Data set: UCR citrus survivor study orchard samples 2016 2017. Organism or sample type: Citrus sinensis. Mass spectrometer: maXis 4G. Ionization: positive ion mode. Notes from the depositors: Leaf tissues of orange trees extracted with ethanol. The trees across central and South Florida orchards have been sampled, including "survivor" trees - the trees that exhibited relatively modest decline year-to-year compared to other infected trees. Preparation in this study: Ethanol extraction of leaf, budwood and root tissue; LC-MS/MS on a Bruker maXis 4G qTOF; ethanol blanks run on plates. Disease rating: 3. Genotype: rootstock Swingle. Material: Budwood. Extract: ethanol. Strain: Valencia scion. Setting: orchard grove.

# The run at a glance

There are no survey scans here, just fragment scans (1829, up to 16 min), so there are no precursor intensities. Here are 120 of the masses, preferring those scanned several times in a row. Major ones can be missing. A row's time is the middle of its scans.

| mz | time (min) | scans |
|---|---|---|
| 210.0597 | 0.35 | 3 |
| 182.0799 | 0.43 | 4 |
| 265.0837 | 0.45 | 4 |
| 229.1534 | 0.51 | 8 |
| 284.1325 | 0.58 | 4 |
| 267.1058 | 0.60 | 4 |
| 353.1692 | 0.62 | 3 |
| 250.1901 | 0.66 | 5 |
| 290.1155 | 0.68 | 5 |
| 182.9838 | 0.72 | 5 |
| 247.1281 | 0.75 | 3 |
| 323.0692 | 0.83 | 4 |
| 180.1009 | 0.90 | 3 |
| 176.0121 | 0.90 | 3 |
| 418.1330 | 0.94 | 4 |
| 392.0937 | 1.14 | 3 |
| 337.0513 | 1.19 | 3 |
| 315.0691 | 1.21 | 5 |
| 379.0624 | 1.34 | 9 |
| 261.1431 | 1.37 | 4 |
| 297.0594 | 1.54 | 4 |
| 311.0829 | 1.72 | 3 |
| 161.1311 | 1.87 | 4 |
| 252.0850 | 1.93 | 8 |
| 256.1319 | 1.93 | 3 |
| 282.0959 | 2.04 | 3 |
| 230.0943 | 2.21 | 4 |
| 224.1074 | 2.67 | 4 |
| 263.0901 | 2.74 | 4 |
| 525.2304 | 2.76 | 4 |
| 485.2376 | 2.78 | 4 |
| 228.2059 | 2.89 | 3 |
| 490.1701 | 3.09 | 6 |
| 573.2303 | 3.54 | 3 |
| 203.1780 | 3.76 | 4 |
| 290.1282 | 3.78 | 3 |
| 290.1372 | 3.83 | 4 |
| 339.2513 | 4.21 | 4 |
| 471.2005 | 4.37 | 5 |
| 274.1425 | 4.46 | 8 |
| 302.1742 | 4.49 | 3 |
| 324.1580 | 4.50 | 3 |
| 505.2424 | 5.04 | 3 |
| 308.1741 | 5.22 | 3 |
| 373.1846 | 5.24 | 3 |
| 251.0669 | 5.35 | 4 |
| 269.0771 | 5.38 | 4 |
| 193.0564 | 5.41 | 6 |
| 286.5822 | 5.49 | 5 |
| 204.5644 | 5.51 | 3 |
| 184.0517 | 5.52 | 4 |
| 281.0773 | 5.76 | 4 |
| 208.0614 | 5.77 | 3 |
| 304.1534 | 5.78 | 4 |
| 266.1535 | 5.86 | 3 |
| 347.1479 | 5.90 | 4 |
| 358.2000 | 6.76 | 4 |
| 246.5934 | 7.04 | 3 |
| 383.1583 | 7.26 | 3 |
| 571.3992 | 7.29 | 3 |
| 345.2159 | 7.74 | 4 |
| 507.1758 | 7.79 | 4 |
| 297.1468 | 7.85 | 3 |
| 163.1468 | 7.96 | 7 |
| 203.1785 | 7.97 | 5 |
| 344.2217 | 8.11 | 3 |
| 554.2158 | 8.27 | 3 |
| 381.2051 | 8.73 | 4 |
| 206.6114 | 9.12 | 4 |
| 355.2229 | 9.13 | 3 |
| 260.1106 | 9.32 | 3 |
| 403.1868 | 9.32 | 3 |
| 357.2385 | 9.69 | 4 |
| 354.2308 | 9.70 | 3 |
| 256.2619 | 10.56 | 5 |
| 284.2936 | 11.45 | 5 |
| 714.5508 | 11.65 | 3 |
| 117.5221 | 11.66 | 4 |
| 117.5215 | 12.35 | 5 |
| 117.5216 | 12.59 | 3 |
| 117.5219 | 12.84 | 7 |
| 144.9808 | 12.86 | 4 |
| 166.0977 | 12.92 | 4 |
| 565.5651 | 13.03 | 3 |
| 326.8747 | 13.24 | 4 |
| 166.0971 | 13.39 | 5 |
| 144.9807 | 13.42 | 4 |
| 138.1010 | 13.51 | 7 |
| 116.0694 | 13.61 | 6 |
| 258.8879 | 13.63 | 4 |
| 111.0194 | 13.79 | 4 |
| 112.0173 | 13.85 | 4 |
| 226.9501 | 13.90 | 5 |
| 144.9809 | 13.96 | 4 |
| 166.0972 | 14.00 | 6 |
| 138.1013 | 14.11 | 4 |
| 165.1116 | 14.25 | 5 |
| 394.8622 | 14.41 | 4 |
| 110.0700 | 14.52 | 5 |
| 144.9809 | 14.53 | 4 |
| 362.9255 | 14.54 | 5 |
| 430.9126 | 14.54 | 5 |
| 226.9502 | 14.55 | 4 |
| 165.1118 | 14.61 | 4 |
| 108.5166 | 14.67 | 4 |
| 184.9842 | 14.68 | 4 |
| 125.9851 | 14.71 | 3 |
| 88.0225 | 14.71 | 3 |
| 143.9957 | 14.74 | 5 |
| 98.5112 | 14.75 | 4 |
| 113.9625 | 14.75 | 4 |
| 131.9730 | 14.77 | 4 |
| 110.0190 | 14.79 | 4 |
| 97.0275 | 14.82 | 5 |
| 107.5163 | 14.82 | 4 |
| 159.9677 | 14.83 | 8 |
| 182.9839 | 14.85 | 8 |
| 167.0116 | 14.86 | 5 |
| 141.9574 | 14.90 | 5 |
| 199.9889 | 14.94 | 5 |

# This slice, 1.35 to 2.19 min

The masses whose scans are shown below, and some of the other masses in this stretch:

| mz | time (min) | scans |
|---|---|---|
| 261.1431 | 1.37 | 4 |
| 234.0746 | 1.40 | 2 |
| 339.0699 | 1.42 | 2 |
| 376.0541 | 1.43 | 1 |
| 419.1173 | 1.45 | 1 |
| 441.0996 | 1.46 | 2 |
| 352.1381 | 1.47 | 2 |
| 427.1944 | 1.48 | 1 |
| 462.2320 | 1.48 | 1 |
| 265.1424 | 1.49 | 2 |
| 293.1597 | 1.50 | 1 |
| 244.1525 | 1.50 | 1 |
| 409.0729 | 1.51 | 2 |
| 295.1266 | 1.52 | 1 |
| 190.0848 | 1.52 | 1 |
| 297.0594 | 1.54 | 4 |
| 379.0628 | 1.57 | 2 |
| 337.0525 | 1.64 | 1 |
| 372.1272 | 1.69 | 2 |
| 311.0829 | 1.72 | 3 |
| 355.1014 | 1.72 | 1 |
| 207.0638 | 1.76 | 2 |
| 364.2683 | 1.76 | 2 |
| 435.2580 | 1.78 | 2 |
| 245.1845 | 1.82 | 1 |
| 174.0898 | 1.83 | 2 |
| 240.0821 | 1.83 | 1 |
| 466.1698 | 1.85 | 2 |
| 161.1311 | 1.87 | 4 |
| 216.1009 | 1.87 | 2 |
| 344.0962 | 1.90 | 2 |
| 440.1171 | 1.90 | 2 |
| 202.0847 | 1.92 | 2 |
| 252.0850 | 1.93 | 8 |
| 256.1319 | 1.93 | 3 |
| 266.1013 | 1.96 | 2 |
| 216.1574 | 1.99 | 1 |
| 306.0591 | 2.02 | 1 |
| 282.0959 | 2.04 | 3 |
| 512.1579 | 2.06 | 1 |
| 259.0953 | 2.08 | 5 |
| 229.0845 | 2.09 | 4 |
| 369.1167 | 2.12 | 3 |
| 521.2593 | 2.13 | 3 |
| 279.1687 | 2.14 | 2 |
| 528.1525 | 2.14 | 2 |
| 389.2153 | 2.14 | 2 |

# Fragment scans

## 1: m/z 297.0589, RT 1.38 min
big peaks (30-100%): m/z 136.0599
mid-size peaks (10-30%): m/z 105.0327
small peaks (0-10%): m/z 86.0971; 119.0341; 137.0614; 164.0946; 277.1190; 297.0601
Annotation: Best ion formula, uncertain: C13H13O8+. A better scan would help confirm this. Much of the strong signal is not assigned to this ion.

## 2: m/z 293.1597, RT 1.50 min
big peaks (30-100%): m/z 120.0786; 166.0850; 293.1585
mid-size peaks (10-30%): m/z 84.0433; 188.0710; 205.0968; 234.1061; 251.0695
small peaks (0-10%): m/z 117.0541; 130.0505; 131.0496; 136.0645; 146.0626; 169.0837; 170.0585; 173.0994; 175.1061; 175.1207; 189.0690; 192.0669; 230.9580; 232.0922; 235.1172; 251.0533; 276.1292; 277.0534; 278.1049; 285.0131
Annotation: Likely formula C14H20N4O3 ([M+H]+, ion C14H21N4O3+). A better scan would help confirm this. Estimated probability 0.76.
Peak assignments:
293.1585: precursor
235.1172: C11H15N4O2+ loss of C3H6O
205.0968: C11H13N2O2+ loss of C3H8N2O
188.0710: C11H10NO2+
175.1207: C11H15N2+
175.1061: C7H15N2O3+
170.0585: C11H8NO+
166.0850: C9H12NO2+
131.0496: C9H7O+
130.0505: C5H8NO3+
120.0786: C8H10N+
117.0541: C5H9O3+
84.0433: C4H6NO+

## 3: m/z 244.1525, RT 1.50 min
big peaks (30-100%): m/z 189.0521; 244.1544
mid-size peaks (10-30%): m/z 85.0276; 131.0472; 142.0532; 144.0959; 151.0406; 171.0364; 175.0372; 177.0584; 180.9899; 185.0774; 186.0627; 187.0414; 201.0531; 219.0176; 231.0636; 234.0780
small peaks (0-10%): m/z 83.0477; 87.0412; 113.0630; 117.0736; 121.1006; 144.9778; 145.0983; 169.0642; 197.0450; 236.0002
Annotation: The ion is C12H22NO4+. A better scan would help confirm this. Much of the strong signal is not assigned to this ion.

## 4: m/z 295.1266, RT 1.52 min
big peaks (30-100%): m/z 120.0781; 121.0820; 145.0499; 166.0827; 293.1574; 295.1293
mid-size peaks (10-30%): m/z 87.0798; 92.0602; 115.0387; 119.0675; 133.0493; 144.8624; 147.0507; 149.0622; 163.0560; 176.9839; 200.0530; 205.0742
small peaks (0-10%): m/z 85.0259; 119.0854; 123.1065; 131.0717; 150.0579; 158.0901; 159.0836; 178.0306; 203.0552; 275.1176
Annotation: [M+H]+ of C14H18N2O5; a weak lead is Glutamylphenylalanine, NC(CCC(=O)NC(Cc1ccccc1)C(=O)O)C(=O)O or something close to it. A better scan would help confirm this. Estimated probability 0.70.
Peak assignments:
295.1293: precursor
205.0742: C14H9N2+
200.0530: C8H10NO5+ loss of C6H9N
145.0499: C6H9O4+
133.0493: C5H9O4+
119.0854: C9H11+
115.0387: C5H7O3+
87.0798: C5H11O+
Possible structures for C14H18N2O5 [M+H]+ (probability):
Glutamylphenylalanine, NC(CCC(=O)NC(Cc1ccccc1)C(=O)O)C(=O)O: 0.45
something else: 0.55

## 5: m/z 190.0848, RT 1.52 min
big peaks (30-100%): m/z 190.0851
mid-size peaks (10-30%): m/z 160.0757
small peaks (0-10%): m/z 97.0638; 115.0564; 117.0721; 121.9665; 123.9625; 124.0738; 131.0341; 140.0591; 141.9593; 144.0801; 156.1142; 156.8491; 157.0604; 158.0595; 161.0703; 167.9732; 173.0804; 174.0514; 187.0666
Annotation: Best ion formula, uncertain: C11H12NO2+. Possibly formed in the source.

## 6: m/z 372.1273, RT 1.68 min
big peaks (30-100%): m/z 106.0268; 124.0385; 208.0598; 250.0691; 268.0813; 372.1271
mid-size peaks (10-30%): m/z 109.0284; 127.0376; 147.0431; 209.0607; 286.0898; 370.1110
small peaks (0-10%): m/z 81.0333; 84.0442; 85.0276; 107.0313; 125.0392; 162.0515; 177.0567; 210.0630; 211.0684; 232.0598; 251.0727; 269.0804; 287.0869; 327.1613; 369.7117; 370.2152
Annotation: Likely formula C16H21NO9 ([M+H]+, ion C16H22NO9+). Estimated probability 0.91.
Peak assignments:
372.1271: precursor
286.0898: C12H16NO7+ loss of C4H6O2
268.0813: C12H14NO6+
250.0691: C12H12NO5+
208.0598: C10H10NO4+
147.0431: C9H7O2+
127.0376: C6H7O3+
124.0385: C6H6NO2+
109.0284: C6H5O2+
106.0268: C6H4NO+
85.0276: C4H5O2+
81.0333: C5H5O+

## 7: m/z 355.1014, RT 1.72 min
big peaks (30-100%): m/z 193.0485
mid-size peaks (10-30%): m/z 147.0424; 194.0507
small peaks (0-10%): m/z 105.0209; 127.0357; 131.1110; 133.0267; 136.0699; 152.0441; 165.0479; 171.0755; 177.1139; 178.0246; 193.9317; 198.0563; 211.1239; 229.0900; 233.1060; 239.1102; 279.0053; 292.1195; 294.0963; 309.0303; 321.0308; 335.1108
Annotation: Likely formula C16H18O9 ([M+H]+, ion C16H19O9+). A better scan would help confirm this. Estimated probability 0.90.
Peak assignments:
193.0485: C10H9O4+
147.0424: C9H7O2+

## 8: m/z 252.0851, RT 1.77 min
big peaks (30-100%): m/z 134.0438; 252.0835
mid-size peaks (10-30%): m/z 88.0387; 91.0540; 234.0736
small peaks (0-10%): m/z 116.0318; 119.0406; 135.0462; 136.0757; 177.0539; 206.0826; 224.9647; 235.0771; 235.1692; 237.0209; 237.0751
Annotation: Formula C12H13NO5, ion [M+H]+. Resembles Phenylacetylaspartic acid (OC(=O)CC(NC(=O)Cc1ccccc1)C(=O)O) but not peak for peak; possibly an isomer. Compound class: Carboxylic acids and derivatives.
Peak assignments:
252.0835: precursor
234.0736: C12H12NO4+ loss of H2O
136.0757: C8H10NO+
134.0438: C4H8NO4+
91.0540: C7H7+
88.0387: C3H6NO2+

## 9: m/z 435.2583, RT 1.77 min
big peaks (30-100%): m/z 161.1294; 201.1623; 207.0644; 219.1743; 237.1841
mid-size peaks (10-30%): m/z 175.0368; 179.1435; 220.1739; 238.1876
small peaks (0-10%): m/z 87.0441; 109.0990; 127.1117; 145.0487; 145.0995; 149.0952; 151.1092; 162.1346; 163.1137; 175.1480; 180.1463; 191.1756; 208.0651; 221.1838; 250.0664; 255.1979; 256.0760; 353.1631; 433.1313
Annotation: Likely formula C21H38O9 ([M+H]+, ion C21H39O9+). Estimated probability 0.90.
Peak assignments:
237.1841: C15H25O2+
219.1743: C15H23O+
207.0644: C11H11O4+
201.1623: C15H21+
179.1435: C12H19O+
175.1480: C13H19+
175.0368: C10H7O3+
149.0952: C10H13O+
145.0995: C11H13+
145.0487: C6H9O4+
127.1117: C8H15O+
87.0441: C4H7O2+

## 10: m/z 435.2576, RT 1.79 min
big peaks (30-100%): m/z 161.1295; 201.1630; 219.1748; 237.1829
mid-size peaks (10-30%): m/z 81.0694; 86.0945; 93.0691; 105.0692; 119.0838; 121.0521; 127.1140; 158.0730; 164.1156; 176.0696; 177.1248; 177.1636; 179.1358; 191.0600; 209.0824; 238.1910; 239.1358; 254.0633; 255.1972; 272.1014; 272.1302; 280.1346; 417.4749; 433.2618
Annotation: By mass alone: 105.0692 C8H9+, 93.0691 C7H9+, 86.0945 C5H12N+, 81.0694 C6H9+. Formula: undetermined. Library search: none.

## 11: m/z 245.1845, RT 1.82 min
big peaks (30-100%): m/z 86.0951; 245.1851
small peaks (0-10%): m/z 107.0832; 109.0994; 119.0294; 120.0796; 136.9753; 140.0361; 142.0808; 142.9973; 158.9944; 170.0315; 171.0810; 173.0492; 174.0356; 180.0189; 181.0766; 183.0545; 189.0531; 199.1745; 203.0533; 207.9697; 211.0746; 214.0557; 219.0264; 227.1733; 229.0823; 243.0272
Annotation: Likely formula C12H24N2O3 ([M+H]+, ion C12H25N2O3+). Estimated probability 0.87. Likely class: Carboxylic acids and derivatives.
Peak assignments:
245.1851: precursor
227.1733: C12H23N2O2+ loss of H2O
109.0994: C8H13+
86.0951: C5H12N+
Possible structures for C12H24N2O3 [M+H]+ (probability):
Leucylleucine, CC(C)CC(N)C(=O)NC(CC(C)C)C(=O)O: 0.08
H-Leu-Ile-OH, CCC(C)C(NC(=O)C(N)CC(C)C)C(=O)O: 0.06
something else: 0.86

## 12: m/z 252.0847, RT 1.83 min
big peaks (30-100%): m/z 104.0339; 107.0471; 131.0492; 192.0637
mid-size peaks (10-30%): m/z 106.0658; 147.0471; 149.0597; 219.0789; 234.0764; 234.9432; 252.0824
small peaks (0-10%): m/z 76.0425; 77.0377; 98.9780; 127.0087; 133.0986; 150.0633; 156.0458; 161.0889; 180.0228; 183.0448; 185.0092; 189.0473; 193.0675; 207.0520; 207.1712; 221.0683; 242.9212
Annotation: Likely formula C12H13NO5 ([M+H]+, ion C12H14NO5+). Estimated probability 0.94.
Peak assignments:
252.0824: precursor
234.0764: C12H12NO4+ loss of H2O
192.0637: C10H10NO3+ loss of C2H4O2
149.0597: C9H9O2+
131.0492: C9H7O+
107.0471: C7H7O+
106.0658: C7H8N+
104.0339: C3H6NO3+
77.0377: C6H5+
Possible structures for C12H13NO5 [M+H]+ (probability):
O=C(O)CC(=O)NC(CC(=O)O)c1ccccc1 (in silico): 0.21
something else: 0.79

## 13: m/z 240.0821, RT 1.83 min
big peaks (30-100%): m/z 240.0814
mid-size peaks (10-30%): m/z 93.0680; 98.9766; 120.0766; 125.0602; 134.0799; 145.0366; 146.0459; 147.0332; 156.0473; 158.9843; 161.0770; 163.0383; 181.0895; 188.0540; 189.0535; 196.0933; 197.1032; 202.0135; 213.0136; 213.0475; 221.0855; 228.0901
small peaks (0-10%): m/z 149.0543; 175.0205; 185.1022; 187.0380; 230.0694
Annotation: Best ion formula, uncertain: C9H15NNaO5+. This ion alone may not settle the call.

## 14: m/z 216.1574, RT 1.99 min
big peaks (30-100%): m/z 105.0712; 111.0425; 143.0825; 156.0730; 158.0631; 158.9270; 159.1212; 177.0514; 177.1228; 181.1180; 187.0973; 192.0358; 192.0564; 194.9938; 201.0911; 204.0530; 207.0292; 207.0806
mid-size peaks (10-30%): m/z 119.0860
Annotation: Best ion formula, uncertain: C11H22NO3+. A better scan would help confirm this. Much of the strong signal is not assigned to this ion.

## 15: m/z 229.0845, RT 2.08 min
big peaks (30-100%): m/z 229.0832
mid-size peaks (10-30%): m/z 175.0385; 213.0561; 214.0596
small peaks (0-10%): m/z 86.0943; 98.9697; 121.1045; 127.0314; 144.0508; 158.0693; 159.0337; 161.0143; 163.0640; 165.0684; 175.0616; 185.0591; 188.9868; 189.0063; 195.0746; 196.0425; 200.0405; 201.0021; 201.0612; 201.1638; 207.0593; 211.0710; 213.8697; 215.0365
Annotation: Best ion formula, uncertain: C14H13O3+.

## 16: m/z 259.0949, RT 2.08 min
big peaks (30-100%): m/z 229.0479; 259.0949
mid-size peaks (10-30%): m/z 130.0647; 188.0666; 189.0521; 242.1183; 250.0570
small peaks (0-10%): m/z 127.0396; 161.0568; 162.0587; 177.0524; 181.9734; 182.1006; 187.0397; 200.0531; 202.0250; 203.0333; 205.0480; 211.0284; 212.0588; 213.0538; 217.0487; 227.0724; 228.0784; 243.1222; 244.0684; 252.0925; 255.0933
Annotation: Best ion formula, uncertain: C15H15O4+.

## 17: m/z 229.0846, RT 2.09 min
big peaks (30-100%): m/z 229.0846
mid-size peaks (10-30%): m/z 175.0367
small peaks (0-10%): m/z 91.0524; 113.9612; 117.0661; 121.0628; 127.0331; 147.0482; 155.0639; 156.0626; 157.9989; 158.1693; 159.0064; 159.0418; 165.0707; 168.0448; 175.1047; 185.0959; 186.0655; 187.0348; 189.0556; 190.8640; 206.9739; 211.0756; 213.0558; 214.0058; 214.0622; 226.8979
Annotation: Best ion formula, uncertain: C14H13O3+.

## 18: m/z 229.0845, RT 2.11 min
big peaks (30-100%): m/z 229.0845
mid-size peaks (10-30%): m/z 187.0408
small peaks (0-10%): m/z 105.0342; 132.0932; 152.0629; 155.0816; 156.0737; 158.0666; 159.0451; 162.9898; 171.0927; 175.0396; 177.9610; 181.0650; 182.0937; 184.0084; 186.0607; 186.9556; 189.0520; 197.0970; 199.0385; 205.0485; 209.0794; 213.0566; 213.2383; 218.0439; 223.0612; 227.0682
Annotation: The ion is C14H13O3+. A better scan would help confirm this.

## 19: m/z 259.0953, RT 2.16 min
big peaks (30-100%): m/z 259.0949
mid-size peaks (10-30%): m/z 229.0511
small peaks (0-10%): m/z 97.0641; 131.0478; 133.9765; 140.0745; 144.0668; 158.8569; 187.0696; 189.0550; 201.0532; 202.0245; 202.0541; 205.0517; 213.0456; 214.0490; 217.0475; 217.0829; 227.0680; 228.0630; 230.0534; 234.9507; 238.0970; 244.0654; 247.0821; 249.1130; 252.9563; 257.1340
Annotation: Best ion formula, uncertain: C15H15O4+.

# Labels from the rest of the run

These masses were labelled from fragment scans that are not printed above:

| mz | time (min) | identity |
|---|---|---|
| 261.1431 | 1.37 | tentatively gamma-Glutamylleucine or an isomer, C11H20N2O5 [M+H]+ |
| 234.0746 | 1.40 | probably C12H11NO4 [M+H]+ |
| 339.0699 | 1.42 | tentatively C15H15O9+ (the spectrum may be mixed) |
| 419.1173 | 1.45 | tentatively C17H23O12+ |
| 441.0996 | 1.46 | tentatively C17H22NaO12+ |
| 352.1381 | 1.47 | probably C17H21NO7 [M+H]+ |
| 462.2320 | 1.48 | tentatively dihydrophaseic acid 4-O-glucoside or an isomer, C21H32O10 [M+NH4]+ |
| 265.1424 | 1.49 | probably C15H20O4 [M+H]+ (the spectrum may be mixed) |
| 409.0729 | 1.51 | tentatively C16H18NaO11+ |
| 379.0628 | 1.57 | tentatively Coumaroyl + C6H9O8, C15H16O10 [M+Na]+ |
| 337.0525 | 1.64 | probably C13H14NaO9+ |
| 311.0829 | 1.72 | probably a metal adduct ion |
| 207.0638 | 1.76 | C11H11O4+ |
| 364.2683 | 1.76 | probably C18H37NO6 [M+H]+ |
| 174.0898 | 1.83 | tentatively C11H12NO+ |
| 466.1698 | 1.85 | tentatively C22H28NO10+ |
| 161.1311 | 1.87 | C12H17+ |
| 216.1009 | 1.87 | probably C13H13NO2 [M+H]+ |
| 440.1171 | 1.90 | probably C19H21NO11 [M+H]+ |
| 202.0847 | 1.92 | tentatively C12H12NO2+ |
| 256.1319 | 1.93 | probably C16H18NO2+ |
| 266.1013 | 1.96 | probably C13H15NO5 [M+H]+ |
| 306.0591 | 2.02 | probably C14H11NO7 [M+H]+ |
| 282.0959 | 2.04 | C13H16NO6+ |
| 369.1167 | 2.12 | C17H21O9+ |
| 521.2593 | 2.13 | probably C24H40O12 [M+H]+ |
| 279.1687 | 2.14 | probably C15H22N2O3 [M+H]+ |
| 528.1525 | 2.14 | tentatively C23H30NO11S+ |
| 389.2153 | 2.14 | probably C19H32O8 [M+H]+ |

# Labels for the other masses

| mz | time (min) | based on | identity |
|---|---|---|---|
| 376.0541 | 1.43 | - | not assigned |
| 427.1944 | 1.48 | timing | probably [M+H-H2O]+ of the molecule that gives 462.2320 (tentatively dihydrophaseic acid 4-O-glucoside or an isomer) |
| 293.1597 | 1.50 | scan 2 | probably C14H20N4O3 [M+H]+ |
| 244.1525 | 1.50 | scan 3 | probably C12H22NO4+ (the spectrum may be mixed) |
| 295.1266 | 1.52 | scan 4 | tentatively Glutamylphenylalanine or an isomer, C14H18N2O5 [M+H]+ |
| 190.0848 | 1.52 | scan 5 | tentatively C11H12NO2+ |
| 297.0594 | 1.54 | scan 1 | tentatively C13H13O8+ (the spectrum may be mixed) |
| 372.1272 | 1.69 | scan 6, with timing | probably [M+NH4]+ of the molecule that gives 355.1014 (C16H18O9) |
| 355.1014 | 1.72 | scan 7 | probably C16H18O9 [M+H]+ |
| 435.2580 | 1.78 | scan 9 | probably C21H38O9 [M+H]+ |
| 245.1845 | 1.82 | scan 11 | probably C12H24N2O3 [M+H]+ |
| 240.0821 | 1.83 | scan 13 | tentatively C9H15NNaO5+ |
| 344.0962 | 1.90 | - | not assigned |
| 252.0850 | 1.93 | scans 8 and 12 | tentatively Phenylacetylaspartic acid or an isomer, C12H13NO5 [M+H]+ |
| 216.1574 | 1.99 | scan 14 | tentatively C11H22NO3+ (the spectrum may be mixed) |
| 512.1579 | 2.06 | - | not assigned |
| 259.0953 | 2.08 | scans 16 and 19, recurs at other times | tentatively C15H15O4+ (perhaps background, or a peak's tail) |
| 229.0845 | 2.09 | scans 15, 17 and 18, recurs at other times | tentatively C14H13O3+ (perhaps background, or a peak's tail) |

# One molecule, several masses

- At 1.48 min, 2 masses probably come from one molecule, tentatively dihydrophaseic acid 4-O-glucoside or an isomer (C21H32O10): 462.2320 [M+NH4]+ and 427.1944 [M+H-H2O]+.
- At 1.72 min, 2 masses probably come from one molecule, C16H18O9: 355.1014 [M+H]+ and 372.1272 [M+NH4]+.